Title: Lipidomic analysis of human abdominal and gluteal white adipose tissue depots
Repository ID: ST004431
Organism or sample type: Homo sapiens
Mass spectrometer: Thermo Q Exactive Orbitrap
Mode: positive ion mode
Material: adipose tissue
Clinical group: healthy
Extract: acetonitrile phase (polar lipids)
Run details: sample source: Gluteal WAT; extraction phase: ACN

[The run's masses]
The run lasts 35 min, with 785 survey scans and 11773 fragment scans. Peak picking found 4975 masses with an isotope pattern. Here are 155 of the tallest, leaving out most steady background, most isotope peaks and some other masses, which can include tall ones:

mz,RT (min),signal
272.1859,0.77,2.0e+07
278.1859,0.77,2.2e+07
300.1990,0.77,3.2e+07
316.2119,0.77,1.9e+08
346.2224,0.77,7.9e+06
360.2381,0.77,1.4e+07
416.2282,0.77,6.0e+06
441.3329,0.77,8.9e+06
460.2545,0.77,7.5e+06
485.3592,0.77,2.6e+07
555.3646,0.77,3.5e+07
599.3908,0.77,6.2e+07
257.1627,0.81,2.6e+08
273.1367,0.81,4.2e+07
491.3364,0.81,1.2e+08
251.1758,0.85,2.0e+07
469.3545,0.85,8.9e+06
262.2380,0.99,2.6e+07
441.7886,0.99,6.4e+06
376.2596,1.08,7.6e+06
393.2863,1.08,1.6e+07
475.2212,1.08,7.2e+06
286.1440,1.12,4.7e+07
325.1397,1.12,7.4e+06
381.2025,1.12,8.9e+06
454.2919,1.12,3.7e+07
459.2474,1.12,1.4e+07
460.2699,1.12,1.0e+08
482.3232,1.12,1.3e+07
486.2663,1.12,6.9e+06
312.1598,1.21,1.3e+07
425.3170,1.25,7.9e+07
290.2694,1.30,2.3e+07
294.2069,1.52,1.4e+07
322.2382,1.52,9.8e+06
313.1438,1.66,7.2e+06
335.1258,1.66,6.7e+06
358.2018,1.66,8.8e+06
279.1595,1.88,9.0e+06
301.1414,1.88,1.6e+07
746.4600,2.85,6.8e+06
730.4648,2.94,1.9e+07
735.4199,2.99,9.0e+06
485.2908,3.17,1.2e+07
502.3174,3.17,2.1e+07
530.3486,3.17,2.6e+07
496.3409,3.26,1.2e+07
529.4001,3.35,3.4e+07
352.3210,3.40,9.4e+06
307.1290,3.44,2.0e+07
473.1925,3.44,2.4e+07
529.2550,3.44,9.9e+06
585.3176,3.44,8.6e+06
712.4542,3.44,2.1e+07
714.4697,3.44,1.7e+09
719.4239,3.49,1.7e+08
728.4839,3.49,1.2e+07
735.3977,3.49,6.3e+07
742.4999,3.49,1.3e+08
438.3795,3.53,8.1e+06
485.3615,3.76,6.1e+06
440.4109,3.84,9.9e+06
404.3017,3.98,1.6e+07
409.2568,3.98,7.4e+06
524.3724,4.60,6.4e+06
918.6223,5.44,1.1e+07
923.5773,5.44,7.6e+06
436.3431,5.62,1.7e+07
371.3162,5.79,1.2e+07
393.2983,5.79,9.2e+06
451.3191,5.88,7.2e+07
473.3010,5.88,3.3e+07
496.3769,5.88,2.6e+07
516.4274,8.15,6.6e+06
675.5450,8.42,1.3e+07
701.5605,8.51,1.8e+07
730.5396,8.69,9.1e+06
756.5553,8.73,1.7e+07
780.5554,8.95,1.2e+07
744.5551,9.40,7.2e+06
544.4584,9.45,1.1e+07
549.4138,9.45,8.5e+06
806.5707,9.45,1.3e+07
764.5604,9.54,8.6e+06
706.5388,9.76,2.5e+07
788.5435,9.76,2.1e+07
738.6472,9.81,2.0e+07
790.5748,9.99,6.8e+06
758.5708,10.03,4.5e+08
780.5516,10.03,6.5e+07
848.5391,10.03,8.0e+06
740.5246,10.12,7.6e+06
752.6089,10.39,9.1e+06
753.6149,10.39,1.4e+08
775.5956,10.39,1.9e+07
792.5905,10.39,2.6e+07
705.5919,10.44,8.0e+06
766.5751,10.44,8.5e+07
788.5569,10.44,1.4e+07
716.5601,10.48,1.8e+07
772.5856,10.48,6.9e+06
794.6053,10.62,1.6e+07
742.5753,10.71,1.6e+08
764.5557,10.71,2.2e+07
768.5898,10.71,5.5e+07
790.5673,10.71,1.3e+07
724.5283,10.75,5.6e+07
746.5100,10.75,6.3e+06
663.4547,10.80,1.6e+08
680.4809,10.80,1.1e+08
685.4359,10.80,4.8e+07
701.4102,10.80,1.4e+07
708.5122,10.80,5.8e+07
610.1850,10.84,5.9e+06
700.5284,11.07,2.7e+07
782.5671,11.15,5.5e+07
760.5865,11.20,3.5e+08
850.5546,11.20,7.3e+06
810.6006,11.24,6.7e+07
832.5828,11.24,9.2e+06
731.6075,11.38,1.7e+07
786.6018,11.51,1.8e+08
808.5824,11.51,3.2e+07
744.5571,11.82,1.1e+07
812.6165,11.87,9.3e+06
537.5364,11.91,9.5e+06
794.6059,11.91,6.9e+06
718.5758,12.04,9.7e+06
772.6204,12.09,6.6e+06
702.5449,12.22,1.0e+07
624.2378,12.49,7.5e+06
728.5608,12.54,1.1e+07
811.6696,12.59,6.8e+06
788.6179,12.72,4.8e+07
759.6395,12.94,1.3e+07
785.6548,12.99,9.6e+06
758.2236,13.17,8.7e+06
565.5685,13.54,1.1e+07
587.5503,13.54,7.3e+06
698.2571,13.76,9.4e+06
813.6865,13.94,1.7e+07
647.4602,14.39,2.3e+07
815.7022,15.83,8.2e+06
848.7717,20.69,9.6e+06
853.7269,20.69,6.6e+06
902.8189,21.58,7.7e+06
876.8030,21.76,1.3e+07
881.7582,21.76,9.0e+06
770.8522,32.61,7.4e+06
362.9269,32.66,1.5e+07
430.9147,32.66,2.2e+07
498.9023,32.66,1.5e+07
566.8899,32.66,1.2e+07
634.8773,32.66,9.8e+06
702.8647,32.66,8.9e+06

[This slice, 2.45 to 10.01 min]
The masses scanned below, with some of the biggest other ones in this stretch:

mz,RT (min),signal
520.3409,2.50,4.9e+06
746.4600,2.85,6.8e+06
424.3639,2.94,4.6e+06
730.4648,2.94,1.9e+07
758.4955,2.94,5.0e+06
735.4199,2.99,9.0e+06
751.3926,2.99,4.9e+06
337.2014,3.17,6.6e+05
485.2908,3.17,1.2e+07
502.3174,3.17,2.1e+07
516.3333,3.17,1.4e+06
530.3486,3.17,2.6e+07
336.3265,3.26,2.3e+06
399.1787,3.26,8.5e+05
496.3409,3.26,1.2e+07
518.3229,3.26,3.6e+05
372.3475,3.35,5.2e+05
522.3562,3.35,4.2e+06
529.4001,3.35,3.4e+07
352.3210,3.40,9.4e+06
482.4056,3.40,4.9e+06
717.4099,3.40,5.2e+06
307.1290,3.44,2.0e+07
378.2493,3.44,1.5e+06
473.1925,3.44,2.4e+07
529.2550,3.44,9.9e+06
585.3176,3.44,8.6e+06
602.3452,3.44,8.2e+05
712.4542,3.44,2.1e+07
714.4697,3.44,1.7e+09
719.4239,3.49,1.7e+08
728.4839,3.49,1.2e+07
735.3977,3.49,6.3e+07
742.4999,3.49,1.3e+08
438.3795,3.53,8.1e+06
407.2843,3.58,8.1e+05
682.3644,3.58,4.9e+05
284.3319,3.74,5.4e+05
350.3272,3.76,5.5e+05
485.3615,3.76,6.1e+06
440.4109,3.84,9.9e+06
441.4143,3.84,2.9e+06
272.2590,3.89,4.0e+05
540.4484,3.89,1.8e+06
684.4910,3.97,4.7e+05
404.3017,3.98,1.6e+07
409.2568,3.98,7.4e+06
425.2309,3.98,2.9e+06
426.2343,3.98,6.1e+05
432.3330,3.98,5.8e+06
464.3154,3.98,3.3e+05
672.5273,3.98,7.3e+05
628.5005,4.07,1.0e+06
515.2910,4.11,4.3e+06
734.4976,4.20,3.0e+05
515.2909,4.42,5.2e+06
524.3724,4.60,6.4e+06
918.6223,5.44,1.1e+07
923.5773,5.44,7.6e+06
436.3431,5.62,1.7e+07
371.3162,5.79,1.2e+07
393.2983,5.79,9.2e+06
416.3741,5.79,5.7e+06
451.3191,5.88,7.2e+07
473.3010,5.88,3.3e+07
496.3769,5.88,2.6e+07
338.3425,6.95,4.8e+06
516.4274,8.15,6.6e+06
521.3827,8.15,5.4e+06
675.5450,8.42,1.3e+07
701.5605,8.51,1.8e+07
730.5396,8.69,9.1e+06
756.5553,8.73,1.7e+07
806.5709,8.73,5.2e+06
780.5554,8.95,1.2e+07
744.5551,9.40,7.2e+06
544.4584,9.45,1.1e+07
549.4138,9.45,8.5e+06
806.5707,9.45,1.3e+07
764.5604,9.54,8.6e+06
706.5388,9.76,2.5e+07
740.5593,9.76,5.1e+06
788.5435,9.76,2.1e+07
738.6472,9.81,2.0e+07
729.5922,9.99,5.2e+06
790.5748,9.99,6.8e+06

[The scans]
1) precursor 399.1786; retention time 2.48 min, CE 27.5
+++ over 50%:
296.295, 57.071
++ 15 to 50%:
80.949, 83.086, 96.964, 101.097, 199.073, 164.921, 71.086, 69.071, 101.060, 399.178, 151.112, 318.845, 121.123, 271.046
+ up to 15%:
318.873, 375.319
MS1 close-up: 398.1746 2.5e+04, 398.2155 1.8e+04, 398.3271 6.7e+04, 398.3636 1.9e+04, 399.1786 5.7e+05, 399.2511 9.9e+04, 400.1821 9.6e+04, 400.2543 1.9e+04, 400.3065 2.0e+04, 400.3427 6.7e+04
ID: Composition C18H32KO7+; not identified further. Another ion of the same compound would help confirm this.

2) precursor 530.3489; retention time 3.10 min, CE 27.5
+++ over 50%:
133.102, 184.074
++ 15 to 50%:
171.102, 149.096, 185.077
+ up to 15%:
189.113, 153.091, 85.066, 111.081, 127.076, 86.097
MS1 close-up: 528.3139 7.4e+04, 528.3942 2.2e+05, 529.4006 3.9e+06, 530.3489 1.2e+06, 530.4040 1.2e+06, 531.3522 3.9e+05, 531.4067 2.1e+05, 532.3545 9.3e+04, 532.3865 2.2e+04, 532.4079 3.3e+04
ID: The ion is best explained as C31H48NO6+.
Annotated peaks:
189.113 C9H17O4+
171.102 C9H15O3+
153.091 C9H13O2+
149.096 C10H13O+
133.102 C10H13+
127.076 C7H11O2+
111.081 C7H11O+
86.097 C5H12N+
85.066 C5H9O+

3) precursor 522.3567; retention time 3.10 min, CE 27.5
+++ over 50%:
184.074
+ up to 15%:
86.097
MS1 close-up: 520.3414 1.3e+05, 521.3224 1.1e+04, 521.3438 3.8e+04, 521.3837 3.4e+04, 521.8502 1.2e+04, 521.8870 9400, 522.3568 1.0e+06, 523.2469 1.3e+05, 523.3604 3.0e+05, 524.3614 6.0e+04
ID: Composition C26H53NO7P+; not identified further. Likely class: Glycerophospholipids.
Annotated peaks:
184.074 C5H15NO4P+
86.097 C5H12N+

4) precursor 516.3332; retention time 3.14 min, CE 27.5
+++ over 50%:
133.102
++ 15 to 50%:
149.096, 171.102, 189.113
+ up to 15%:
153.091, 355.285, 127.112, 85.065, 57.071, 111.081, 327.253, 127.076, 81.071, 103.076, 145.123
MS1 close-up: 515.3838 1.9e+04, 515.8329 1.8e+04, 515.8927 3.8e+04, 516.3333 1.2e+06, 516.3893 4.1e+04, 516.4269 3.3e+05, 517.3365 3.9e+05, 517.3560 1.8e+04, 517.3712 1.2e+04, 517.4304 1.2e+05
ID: Best ion formula, uncertain: C30H46NO6+.
Annotated peaks:
355.285 C21H39O4+
327.253 C19H35O4+
189.113 C9H17O4+
171.102 C9H15O3+
153.091 C9H13O2+
149.096 C10H13O+
145.123 C8H17O2+
133.102 C10H13+
127.112 C8H15O+
127.076 C7H11O2+
111.081 C7H11O+
103.076 C5H11O2+
85.065 C5H9O+
81.071 C6H9+
57.071 C4H9+

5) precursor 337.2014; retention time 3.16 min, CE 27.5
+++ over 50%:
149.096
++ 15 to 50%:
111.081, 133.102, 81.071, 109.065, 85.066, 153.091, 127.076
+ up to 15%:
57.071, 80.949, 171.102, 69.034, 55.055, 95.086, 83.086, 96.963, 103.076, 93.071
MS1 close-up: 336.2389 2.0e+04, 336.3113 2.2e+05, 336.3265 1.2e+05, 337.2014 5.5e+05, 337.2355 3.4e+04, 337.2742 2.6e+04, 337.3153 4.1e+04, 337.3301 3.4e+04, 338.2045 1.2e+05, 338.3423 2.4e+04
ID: Ion C19H29O5+, likely [M+H]+ of C19H28O5; structure open.
Annotated peaks:
171.102 C9H15O3+
153.091 C9H13O2+
149.096 C10H13O+
133.102 C10H13+
127.076 C7H11O2+
111.081 C7H11O+
109.065 C7H9O+
103.076 C5H11O2+
95.086 C7H11+
93.071 C7H9+
85.066 C5H9O+
83.086 C6H11+
81.071 C6H9+
69.034 C4H5O+
57.071 C4H9+
55.055 C4H7+

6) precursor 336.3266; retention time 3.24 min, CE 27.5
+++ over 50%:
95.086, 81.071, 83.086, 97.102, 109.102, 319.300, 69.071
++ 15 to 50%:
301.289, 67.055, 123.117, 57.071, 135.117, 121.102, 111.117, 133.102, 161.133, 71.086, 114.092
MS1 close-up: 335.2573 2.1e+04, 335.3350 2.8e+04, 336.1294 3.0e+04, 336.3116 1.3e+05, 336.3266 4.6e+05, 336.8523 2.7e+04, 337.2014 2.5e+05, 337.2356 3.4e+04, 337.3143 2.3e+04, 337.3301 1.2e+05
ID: A weak lead: FA 22:2 amide, C22H41NO, [M+H]+.
Annotated peaks:
319.300 C22H39O+ (loss of NH3)
301.289 C22H37+ (loss of H2O + NH3)
161.133 C12H17+
135.117 C10H15+
133.102 C10H13+
123.117 C9H15+
121.102 C9H13+
114.092 C6H12NO+
111.117 C8H15+
109.102 C8H13+
97.102 C7H13+
95.086 C7H11+
83.086 C6H11+
81.071 C6H9+
71.086 C5H11+
69.071 C5H9+
67.055 C5H7+
57.071 C4H9+

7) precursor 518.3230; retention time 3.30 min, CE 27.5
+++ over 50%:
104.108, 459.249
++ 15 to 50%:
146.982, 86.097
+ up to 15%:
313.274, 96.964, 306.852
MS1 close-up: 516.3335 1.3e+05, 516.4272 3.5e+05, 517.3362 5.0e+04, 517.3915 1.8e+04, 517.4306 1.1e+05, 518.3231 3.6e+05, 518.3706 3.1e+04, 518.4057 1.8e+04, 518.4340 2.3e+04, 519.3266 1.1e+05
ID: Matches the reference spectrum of LPC 16:0: C24H50NO7P, ion [M+Na]+. Compound class: lysophosphatidylcholine.
Annotated peaks:
459.249 C21H41NaO7P+ (loss of C3H9N)
313.274 C19H37O3+
146.982 C2H5NaO4P+
104.108 C5H14NO+
86.097 C5H12N+

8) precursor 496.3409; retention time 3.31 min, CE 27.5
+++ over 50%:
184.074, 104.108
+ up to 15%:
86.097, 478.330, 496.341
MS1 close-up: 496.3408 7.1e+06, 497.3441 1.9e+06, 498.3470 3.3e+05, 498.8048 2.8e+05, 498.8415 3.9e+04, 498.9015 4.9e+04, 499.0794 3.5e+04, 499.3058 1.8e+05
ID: Elutes with scan 7, and the two masses fit one molecule, C24H50NO7P, as [M+Na]+ there and [M+H]+ here. LPC 16:0, C24H50NO7P, [M+H]+; lysophosphatidylcholine by its class-specific fragments.
Annotated peaks:
496.341 precursor
478.330 C24H49NO6P+ (loss of H2O)
184.074 C5H15NO4P+
104.108 C5H14NO+
86.097 C5H12N+

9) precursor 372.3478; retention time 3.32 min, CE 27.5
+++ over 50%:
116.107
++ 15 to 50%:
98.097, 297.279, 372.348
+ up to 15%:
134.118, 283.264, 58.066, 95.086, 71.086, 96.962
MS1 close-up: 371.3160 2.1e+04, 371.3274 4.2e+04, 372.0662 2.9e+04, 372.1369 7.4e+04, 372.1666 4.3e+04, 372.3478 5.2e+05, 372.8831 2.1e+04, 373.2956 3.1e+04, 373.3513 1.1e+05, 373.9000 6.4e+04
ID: Ion C22H46NO3+, likely [M+H]+ of C22H45NO3; structure open. Likely class: Fatty Acyls.
Annotated peaks:
372.348 precursor
297.279 C19H37O2+ (loss of C3H9NO)
283.264 C18H35O2+ (loss of C4H11NO)
134.118 C6H16NO2+
116.107 C6H14NO+
98.097 C6H12N+
95.086 C7H11+
71.086 C5H11+
58.066 C3H8N+

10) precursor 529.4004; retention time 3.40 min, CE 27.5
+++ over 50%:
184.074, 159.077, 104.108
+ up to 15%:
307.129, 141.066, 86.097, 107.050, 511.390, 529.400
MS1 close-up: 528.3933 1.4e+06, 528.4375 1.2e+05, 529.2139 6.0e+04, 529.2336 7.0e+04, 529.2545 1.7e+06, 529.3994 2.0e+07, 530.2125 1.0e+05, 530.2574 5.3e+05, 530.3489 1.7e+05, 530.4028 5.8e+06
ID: Precursor ion composition C32H53N2O4+; no structure assigned.
Annotated peaks:
529.400 precursor
511.390 C32H51N2O3+ (loss of H2O)
159.077 C6H11N2O3+
141.066 C6H9N2O2+
107.050 C7H7O+
104.108 C5H14NO+
86.097 C5H12N+

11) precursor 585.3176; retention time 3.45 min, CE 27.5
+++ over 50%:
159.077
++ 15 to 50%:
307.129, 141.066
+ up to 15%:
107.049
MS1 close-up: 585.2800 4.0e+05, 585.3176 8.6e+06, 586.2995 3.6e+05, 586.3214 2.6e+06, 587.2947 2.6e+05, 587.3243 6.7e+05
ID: [M+H]+ of C32H44N2O8, probably CC(C)(C)c1cc(CCC(=O)OCCNC(=O)C(=O)NCCOC(=O)CCc2ccc(O)c(C(C)(C)C)c2)ccc1O. Likely class: Carboxylic acids and derivatives.
Annotated peaks:
307.129 C15H19N2O5+
159.077 C6H11N2O3+
141.066 C6H9N2O2+
107.049 C7H7O+ hydroxybenzyl
Structure candidates for C32H44N2O8 [M+H]+, most likely first:
CC(C)(C)c1cc(CCC(=O)OCCNC(=O)C(=O)NCCOC(=O)CCc2ccc(O)c(C(C)(C)C)c2)ccc1O, p=0.72
none of these, p=0.28

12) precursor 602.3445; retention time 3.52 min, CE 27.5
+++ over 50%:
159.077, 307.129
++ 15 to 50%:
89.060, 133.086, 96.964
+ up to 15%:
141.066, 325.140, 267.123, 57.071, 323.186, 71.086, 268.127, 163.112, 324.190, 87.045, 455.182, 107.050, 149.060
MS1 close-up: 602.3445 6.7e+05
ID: Elutes with scan 11, and the two masses fit one molecule, C32H44N2O8, as [M+H]+ there and [M+NH4]+ here. So this ion is probably C32H48N3O8+.
Annotated peaks:
325.140 C15H21N2O6+
323.186 C18H27O5+
307.129 C15H19N2O5+
267.123 C14H19O5+
163.112 C11H15O+
159.077 C6H11N2O3+
149.060 C9H9O2+
141.066 C6H9N2O2+
107.050 C7H7O+
87.045 C4H7O2+
71.086 C5H11+
57.071 C4H9+

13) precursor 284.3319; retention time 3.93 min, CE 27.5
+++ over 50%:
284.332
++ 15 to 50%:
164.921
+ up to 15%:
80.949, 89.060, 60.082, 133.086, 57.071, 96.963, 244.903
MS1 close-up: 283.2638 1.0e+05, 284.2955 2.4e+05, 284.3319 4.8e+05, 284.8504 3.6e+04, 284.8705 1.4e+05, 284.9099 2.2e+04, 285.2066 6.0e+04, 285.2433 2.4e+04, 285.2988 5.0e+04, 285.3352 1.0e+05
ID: Best ion formula, uncertain: C19H42N+. The call may need more than this one scan.

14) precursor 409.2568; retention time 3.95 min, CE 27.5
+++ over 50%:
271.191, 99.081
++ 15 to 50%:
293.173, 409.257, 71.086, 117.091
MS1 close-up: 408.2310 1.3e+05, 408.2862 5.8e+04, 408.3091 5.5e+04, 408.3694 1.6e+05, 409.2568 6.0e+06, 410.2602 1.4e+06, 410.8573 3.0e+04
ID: [M+Na]+ of C21H38O6, probably Tricaproin (C6:0), CCCCCC(=O)OCC(COC(=O)CCCCC)OC(=O)CCCCC. Likely class: Glycerolipids.
Annotated peaks:
409.257 precursor
293.173 C15H26NaO4+
271.191 C15H27O4+
117.091 C6H13O2+
99.081 C6H11O+
71.086 C5H11+
Structure candidates for C21H38O6 [M+Na]+, most likely first:
Tricaproin (C6:0), CCCCCC(=O)OCC(COC(=O)CCCCC)OC(=O)CCCCC, p=0.71
2,3-bis(2-methylpentanoyloxy)propyl 2-methylpentanoate, CCCC(C)C(=O)OCC(COC(=O)C(C)CCC)OC(=O)C(C)CCC, p=0.04
2,3-bis(2-ethylbutanoyloxy)propyl 2-ethylbutanoate, CCC(CC)C(=O)OCC(COC(=O)C(CC)CC)OC(=O)C(CC)CC, p=0.04
none of these, p=0.21

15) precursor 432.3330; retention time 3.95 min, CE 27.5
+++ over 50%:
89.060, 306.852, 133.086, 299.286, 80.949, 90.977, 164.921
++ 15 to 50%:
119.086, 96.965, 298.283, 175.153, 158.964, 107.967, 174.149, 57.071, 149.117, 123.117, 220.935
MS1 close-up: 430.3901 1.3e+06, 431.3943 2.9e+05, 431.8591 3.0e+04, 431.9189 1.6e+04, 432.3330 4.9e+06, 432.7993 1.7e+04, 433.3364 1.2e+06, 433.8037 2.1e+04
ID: Fragments with one fitting formula: 174.149 C9H20NO2+, 149.117 C7H17O3+, 133.086 C6H13O3+, 123.117 C9H15+, 119.086 C9H11+, 89.060 C4H9O2+.

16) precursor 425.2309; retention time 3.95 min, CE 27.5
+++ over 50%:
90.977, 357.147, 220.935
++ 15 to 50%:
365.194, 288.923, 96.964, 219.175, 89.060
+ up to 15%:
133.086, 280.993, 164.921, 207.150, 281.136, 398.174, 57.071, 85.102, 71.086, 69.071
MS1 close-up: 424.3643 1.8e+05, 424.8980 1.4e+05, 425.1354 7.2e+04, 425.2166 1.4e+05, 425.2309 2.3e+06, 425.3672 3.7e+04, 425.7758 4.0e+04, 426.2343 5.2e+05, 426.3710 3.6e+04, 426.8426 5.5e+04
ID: Appears at about the same time as scan 14, and the two masses fit one molecule, C21H38O6, as [M+Na]+ there and [M+K]+ here. So this ion is probably C21H38KO6+.

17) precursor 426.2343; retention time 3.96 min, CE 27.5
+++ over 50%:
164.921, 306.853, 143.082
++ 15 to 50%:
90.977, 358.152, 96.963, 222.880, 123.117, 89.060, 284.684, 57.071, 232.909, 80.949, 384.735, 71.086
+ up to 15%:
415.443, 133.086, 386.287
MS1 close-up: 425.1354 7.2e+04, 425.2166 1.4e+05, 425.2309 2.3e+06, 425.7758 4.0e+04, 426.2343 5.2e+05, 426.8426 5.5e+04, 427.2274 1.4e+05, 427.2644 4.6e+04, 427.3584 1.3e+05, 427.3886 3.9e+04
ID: Fragments with one fitting formula: 143.082 C6H11N2O2+, 133.086 C6H13O3+, 123.117 C9H15+, 89.060 C4H9O2+.

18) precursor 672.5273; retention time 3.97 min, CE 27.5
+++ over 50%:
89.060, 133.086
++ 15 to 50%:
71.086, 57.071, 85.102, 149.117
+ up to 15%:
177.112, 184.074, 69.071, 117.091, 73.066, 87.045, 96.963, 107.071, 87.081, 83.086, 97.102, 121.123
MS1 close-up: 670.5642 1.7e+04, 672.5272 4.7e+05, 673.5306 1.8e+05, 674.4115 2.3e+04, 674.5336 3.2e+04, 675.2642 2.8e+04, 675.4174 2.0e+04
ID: [M+NH4]+ of C34H70O11; a weak lead is CCCCCCCCCCCCCCOCCOCCOCCOCCOCCOCCOCCOCCOCCOCCO or something close to it. Likely class: Organooxygen compounds.
Annotated peaks:
177.112 C8H17O4+
149.117 C7H17O3+
133.086 C6H13O3+
117.091 C6H13O2+
107.071 C4H11O3+
97.102 C7H13+
89.060 C4H9O2+
87.081 C5H11O+
87.045 C4H7O2+
85.102 C6H13+
83.086 C6H11+
73.066 C4H9O+
71.086 C5H11+
69.071 C5H9+
57.071 C4H9+

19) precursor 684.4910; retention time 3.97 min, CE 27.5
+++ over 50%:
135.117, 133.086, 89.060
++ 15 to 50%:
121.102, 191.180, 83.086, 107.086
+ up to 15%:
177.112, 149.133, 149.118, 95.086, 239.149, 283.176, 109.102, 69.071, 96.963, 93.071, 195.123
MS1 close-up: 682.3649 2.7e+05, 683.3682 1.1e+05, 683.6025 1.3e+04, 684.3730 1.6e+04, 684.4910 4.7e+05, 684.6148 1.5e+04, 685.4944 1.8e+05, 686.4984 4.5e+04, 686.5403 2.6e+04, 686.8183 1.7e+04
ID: Ion C34H70NO12+, likely [M+NH4]+ of C34H66O12; structure open.
Annotated peaks:
283.176 C12H27O7+
239.149 C10H23O6+
195.123 C8H19O5+
191.180 C14H23+
177.112 C8H17O4+
149.133 C11H17+
149.118 C7H17O3+
135.117 C10H15+
133.086 C6H13O3+
121.102 C9H13+
109.102 C8H13+
107.086 C8H11+
95.086 C7H11+
93.071 C7H9+
89.060 C4H9O2+
83.086 C6H11+
69.071 C5H9+
Structure candidates for C34H66O12 [M+NH4]+, most likely first:
CC(C)CC(C)(C#CC(C)(CC(C)C)OCCOCCOCCOCCOCCO)OCCOCCOCCOCCOCCO, p=0.35
none of these, p=0.65

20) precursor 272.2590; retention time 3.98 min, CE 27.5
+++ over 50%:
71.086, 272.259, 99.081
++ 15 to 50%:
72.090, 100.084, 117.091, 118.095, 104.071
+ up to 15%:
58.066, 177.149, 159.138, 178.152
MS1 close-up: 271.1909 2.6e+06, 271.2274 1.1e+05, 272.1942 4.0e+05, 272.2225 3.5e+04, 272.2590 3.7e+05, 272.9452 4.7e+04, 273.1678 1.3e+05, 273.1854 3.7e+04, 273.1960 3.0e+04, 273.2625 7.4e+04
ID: [M+H]+ of C16H33NO2; a weak lead is 2-(Dodecyldimethylammonio)acetate, CCCCCCCCCCCC[N+](C)(C)CC(=O)[O-] or something close to it. Likely class: Carboxylic acids and derivatives. The spectrum may be mixed.
Annotated peaks:
272.259 precursor
159.138 C9H19O2+
117.091 C6H13O2+
104.071 C4H10NO2+
99.081 C6H11O+
71.086 C5H11+
58.066 C3H8N+

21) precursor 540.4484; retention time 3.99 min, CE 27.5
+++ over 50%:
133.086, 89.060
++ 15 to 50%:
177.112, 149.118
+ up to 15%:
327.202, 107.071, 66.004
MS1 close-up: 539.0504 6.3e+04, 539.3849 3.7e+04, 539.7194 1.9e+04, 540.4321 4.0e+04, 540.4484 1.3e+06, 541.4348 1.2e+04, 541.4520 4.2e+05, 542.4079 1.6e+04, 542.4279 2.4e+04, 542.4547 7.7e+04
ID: [M+NH4]+ of C28H58O8; a weak lead is CCCCCCCCCCCCCCOCCOCCOCCOCCOCCOCCOCCO or something close to it.
Annotated peaks:
327.202 C14H31O8+
149.118 C7H17O3+
107.071 C4H11O3+

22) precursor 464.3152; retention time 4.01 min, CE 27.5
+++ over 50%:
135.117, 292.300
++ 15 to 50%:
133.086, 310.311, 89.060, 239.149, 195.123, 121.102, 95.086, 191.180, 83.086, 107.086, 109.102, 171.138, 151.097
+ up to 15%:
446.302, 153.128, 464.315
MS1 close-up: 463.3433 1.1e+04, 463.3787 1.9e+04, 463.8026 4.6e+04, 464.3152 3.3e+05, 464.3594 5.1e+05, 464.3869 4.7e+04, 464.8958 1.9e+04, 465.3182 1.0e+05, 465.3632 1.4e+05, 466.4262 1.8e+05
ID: Best ion formula, uncertain: C23H47NO6P+. The call may need more than this one scan. The spectrum may be mixed.
Annotated peaks:
464.315 precursor
310.311 C20H40NO+
292.300 C20H38N+
191.180 C14H23+
171.138 C10H19O2+
153.128 C10H17O+
135.117 C10H15+
121.102 C9H13+
109.102 C8H13+
107.086 C8H11+
95.086 C7H11+
83.086 C6H11+

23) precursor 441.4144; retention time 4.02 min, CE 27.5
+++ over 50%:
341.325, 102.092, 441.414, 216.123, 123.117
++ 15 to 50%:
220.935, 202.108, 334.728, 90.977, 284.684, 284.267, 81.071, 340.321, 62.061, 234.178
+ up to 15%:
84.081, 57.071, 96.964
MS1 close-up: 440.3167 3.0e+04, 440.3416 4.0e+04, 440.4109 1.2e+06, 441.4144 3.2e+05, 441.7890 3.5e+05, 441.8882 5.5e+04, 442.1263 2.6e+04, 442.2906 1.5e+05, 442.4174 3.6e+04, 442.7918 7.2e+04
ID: Best ion formula, uncertain: C27H54NO3+. What was isolated is the M+1 isotope of that ion. The spectrum may be mixed.

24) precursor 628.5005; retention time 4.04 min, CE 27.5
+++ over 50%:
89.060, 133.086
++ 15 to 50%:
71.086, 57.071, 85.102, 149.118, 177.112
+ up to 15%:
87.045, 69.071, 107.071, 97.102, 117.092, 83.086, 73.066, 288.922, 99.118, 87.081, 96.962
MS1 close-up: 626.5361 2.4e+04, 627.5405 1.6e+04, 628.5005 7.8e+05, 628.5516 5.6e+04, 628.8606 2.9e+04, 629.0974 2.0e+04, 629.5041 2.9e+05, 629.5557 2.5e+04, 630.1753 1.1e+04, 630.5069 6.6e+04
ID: Ion C32H70NO10+, likely [M+NH4]+ of C32H66O10; structure open. Likely class: Organooxygen compounds.
Annotated peaks:
177.112 C8H17O4+
149.118 C7H17O3+
133.086 C6H13O3+
117.092 C6H13O2+
107.071 C4H11O3+
99.118 C7H15+
97.102 C7H13+
89.060 C4H9O2+
87.081 C5H11O+
87.045 C4H7O2+
85.102 C6H13+
83.086 C6H11+
73.066 C4H9O+
71.086 C5H11+
69.071 C5H9+
57.071 C4H9+
Structure candidates for C32H66O10 [M+NH4]+, most likely first:
CCCCCCCCCCCCCCOCCOCCOCCOCCOCCOCCOCCOCCOCCO, p=0.50
none of these, p=0.50

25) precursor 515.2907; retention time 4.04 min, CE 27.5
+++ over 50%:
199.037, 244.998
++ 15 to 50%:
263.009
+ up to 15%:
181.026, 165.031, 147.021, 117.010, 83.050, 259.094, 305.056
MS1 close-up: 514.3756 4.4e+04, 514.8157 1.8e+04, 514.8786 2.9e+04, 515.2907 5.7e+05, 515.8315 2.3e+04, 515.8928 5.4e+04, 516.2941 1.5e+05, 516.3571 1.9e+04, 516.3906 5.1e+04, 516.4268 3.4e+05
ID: Tentative formulas, best first: C23H49O8P2+, score 0.57. Top candidate: [M+H]+ of C23H48O8P2. If C23H49O8P2+: peaks explained: 305.056 C8H19O8P2+, 263.009 C5H13O8P2+, 244.998 C5H11O7P2+, 181.026 C5H10O5P+, 165.031 C5H10O4P+, 147.021 C5H8O3P+, 83.050 C5H7O+.

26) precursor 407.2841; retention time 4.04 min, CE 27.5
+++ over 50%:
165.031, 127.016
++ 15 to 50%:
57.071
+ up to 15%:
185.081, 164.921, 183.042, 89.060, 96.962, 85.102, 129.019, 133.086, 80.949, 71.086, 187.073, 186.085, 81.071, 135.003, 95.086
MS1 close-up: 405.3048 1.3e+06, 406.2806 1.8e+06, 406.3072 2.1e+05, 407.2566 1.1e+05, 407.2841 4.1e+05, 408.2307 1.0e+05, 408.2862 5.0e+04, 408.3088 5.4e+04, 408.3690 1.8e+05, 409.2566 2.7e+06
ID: Composition C20H40NO7+; not identified further. What was isolated is the M+1 isotope of that ion.

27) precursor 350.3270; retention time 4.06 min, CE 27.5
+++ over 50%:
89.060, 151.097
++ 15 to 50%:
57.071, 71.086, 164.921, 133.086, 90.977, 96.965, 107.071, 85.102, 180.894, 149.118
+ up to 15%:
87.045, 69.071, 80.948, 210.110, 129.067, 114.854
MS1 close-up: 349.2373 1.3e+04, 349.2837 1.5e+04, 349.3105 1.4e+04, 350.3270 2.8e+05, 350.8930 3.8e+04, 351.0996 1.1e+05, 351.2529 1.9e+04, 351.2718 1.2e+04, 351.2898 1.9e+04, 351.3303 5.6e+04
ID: Ion C19H44NO4+, likely [M+NH4]+ of C19H40O4; structure open. Likely class: Organooxygen compounds.
Annotated peaks:
151.097 C6H15O4+
149.118 C7H17O3+
107.071 C4H11O3+
87.045 C4H7O2+
85.102 C6H13+
71.086 C5H11+
69.071 C5H9+
57.071 C4H9+
Structure candidates for C19H40O4 [M+NH4]+, most likely first:
2-[2-(2-tridecoxyethoxy)ethoxy]ethanol, CCCCCCCCCCCCCOCCOCCOCCO, p=0.49
2-[2-(2-tridecan-2-yloxyethoxy)ethoxy]ethanol, CCCCCCCCCCCC(C)OCCOCCOCCO, p=0.05
none of these, p=0.46

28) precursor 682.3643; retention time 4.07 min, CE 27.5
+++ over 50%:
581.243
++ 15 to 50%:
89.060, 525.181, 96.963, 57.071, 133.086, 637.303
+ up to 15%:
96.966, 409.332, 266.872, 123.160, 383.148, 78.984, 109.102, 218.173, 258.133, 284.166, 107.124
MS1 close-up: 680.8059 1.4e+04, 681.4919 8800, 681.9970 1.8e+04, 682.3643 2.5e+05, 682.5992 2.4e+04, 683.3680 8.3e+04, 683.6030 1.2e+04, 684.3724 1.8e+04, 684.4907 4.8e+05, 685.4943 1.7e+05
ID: Fragments with one fitting formula: 133.086 C6H13O3+, 109.102 C8H13+, 89.060 C4H9O2+.

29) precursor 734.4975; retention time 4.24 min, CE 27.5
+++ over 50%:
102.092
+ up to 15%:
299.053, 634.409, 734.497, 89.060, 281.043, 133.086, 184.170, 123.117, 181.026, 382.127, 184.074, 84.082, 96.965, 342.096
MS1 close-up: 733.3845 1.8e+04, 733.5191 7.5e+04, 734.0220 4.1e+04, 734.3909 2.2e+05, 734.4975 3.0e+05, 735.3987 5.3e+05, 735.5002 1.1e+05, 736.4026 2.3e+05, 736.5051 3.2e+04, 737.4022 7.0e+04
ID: Best ion formula, uncertain: C38H73NO10P+.
Annotated peaks:
734.497 precursor
634.409 C32H61NO9P+
382.127 C14H25NO9P+
342.096 C11H21NO9P+
299.053 C9H16O9P+
281.043 C9H14O8P+
184.170 C11H22NO+
184.074 C5H15NO4P+
181.026 C5H10O5P+
123.117 C9H15+
102.092 C5H12NO+
84.082 C5H10N+

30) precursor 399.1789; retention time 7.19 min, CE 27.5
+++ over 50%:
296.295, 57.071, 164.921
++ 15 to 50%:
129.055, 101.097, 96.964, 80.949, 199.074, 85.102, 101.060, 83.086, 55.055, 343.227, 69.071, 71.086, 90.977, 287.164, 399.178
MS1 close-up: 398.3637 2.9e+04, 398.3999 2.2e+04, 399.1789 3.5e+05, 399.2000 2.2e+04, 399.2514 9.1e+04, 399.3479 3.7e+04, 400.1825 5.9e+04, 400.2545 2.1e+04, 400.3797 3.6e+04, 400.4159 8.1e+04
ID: Composition C18H32KO7+; not identified further. Likely class: Carboxylic acids and derivatives. Another ion of the same compound would help confirm this.
Annotated peaks:
399.178 precursor
287.164 C18H23O3+
199.074 C8H16KO3+
129.055 C6H9O3+
101.097 C6H13O+
101.060 C5H9O2+
85.102 C6H13+
83.086 C6H11+
71.086 C5H11+
69.071 C5H9+
57.071 C4H9+
55.055 C4H7+

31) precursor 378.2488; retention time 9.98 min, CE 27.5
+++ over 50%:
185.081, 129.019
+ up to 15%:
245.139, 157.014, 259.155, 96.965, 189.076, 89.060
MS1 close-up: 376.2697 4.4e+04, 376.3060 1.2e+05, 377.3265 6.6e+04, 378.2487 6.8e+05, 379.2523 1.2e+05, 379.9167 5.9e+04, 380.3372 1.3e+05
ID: [M+NH4]+ of C18H32O7, probably Tributyl citrate, CCCCOC(=O)CC(O)(CC(=O)OCCCC)C(=O)OCCCC. Likely class: Carboxylic acids and derivatives.
Annotated peaks:
259.155 C13H23O5+
245.139 C12H21O5+
189.076 C8H13O5+
185.081 C9H13O4+
157.014 C6H5O5+
129.019 C5H5O4+
89.060 C4H9O2+
Structure candidates for C18H32O7 [M+NH4]+, most likely first:
Tributyl citrate, CCCCOC(=O)CC(O)(CC(=O)OCCCC)C(=O)OCCCC, p=0.73
tris(2-methylpropyl) 2-hydroxypropane-1,2,3-tricarboxylate, CC(C)COC(=O)CC(O)(CC(=O)OCC(C)C)C(=O)OCC(C)C, p=0.05
dibutyl 2-(1-butylperoxyethenyl)-2-hydroxybutanedioate, C=C(OOCCCC)C(O)(CC(=O)OCCCC)C(=O)OCCCC, p=0.03
none of these, p=0.19

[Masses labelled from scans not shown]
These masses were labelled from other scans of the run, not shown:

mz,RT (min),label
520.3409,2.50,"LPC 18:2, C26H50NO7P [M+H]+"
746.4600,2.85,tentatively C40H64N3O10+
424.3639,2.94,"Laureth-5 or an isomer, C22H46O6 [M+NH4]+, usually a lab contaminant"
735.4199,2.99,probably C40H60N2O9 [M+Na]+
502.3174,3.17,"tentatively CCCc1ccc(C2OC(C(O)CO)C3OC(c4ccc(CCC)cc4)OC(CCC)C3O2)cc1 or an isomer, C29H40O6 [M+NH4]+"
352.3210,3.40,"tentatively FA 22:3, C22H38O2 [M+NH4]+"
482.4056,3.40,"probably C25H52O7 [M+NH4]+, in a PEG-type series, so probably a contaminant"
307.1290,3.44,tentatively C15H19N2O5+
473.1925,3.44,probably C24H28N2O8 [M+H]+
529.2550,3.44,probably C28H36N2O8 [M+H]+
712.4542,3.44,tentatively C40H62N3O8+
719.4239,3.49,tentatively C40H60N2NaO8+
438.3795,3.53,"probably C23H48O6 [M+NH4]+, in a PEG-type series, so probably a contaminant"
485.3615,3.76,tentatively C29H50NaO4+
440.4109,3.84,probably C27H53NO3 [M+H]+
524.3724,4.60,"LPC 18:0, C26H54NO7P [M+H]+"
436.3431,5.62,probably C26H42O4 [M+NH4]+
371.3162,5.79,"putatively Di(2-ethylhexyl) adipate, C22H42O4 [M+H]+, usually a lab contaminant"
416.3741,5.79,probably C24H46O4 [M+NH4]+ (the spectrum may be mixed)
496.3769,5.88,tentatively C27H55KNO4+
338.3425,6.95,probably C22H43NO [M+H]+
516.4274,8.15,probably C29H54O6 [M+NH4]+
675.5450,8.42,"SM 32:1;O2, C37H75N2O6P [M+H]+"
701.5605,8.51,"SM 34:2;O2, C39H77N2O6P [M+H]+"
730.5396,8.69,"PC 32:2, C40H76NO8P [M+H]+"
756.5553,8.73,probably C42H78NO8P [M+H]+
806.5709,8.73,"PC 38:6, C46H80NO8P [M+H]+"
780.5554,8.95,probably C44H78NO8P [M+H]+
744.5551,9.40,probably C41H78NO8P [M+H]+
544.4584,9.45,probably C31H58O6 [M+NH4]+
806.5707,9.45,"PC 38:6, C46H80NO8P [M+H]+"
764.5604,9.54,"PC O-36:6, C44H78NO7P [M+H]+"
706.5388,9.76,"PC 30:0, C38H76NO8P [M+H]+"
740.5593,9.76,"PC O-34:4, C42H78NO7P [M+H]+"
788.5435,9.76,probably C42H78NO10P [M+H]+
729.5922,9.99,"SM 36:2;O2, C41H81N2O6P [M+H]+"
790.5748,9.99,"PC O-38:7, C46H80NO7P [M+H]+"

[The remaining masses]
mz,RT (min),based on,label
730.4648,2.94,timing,probably [M+NH4]+ of the molecule that gives 735.4199 (C40H60N2O9)
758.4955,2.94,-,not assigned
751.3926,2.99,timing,probably [M+K]+ of the molecule that gives 735.4199 (C40H60N2O9)
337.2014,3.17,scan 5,probably C19H28O5 [M+H]+
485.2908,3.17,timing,probably [M+H]+ of the molecule that gives 502.3174 (C29H40O6)
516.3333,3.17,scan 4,tentatively C30H46NO6+
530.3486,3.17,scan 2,C31H48NO6+
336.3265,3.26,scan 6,"tentatively FA 22:2 amide, C22H41NO [M+H]+, usually a lab contaminant"
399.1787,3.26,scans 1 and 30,probably C18H32KO7+
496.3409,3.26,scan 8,"LPC 16:0, C24H50NO7P [M+H]+"
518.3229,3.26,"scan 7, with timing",probably [M+Na]+ of the molecule that gives 496.3409 (LPC 16:0)
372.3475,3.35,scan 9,probably C22H45NO3 [M+H]+
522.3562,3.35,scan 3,C26H53NO7P+
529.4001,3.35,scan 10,C32H53N2O4+
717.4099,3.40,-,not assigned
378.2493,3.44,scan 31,"likely Tributyl citrate, C18H32O7 [M+NH4]+, usually a lab contaminant"
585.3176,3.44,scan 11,"likely CC(C)(C)c1cc(CCC(=O)OCCNC(=O)C(=O)NCCOC(=O)CCc2ccc(O)c(C(C)(C)C)c2)ccc1O, C32H44N2O8 [M+H]+, usually a lab contaminant"
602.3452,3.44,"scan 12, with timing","probably [M+NH4]+ of the molecule that gives 585.3176 (C32H44N2O8), usually a lab contaminant"
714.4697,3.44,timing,probably [M+NH4]+ of the molecule that gives 719.4239 (tentatively C40H60N2O8)
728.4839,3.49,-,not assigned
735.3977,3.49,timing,probably [M+K]+ of the molecule that gives 719.4239 (tentatively C40H60N2O8)
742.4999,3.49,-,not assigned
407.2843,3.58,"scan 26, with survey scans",probably an isotope peak of 406.2808
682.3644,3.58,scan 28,not assigned
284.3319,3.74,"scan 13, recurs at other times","tentatively C19H42N+ (perhaps background, or a peak's tail)"
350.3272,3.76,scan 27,"probably C19H40O4 [M+NH4]+, in a PEG-type series, so probably a contaminant"
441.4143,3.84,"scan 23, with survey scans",probably an isotope peak of 440.4109
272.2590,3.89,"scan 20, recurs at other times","tentatively 2-(Dodecyldimethylammonio)acetate or an isomer, C16H33NO2 [M+H]+ (the spectrum may be mixed), usually a lab contaminant (perhaps background, or a peak's tail)"
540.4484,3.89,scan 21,"tentatively CCCCCCCCCCCCCCOCCOCCOCCOCCOCCOCCOCCO or an isomer, C28H58O8 [M+NH4]+, usually a lab contaminant"
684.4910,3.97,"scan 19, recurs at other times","probably C34H66O12 [M+NH4]+ (perhaps background, or a peak's tail)"
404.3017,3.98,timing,"probably [M+NH4]+ of the molecule that gives 409.2568 (likely Tricaproin (C6:0)), often an added standard"
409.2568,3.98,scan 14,"likely Tricaproin (C6:0), C21H38O6 [M+Na]+, often an added standard"
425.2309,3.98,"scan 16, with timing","probably [M+K]+ of the molecule that gives 409.2568 (likely Tricaproin (C6:0)), often an added standard"
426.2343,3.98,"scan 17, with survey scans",probably an isotope peak of 425.2309
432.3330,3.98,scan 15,not assigned
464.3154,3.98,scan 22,tentatively C23H47NO6P+ (the spectrum may be mixed)
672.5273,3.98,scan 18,"tentatively CCCCCCCCCCCCCCOCCOCCOCCOCCOCCOCCOCCOCCOCCOCCO or an isomer, C34H70O11 [M+NH4]+, usually a lab contaminant"
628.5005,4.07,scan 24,"probably C32H66O10 [M+NH4]+, in a PEG-type series, so probably a contaminant"
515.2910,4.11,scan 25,not assigned
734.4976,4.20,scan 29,tentatively C38H73NO10P+
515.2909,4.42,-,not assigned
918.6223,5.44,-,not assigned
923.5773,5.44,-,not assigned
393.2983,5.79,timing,"probably [M+Na]+ of the molecule that gives 371.3162 (putatively Di(2-ethylhexyl) adipate), usually a lab contaminant"
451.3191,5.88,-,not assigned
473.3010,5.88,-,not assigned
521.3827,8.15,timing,probably [M+Na]+ of the molecule that gives 516.4274 (C29H54O6)
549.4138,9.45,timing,probably [M+Na]+ of the molecule that gives 544.4584 (C31H58O6)
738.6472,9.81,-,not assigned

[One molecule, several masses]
- At 2.99 min, 3 masses probably come from one molecule, C40H60N2O9: 735.4199 [M+Na]+, 730.4648 [M+NH4]+ and 751.3926 [M+K]+.
- At 3.17 min, 2 masses probably come from one molecule, tentatively CCCc1ccc(C2OC(C(O)CO)C3OC(c4ccc(CCC)cc4)OC(CCC)C3O2)cc1 or an isomer (C29H40O6): 502.3174 [M+NH4]+ and 485.2908 [M+H]+.
- At 3.26 min, 2 masses probably come from one molecule, LPC 16:0 (C24H50NO7P): 496.3409 [M+H]+ and 518.3229 [M+Na]+.
- At 3.44 min, 2 masses probably come from one molecule, likely CC(C)(C)c1cc(CCC(=O)OCCNC(=O)C(=O)NCCOC(=O)CCc2ccc(O)c(C(C)(C)C)c2)ccc1O (C32H44N2O8), usually a lab contaminant: 585.3176 [M+H]+ and 602.3452 [M+NH4]+.
- At 3.49 min, 3 masses probably come from one molecule, C40H60N2O8: 719.4239 [M+Na]+, 714.4697 [M+NH4]+ and 735.3977 [M+K]+.
- At 3.98 min, 3 masses probably come from one molecule, likely Tricaproin (C6:0) (C21H38O6), often an added standard: 409.2568 [M+Na]+, 404.3017 [M+NH4]+ and 425.2309 [M+K]+.
- At 5.79 min, 2 masses probably come from one molecule, putatively Di(2-ethylhexyl) adipate (C22H42O4), usually a lab contaminant: 371.3162 [M+H]+ and 393.2983 [M+Na]+.
- At 8.15 min, 2 masses probably come from one molecule, C29H54O6: 516.4274 [M+NH4]+ and 521.3827 [M+Na]+.
- At 9.45 min, 2 masses probably come from one molecule, C31H58O6: 544.4584 [M+NH4]+ and 549.4138 [M+Na]+.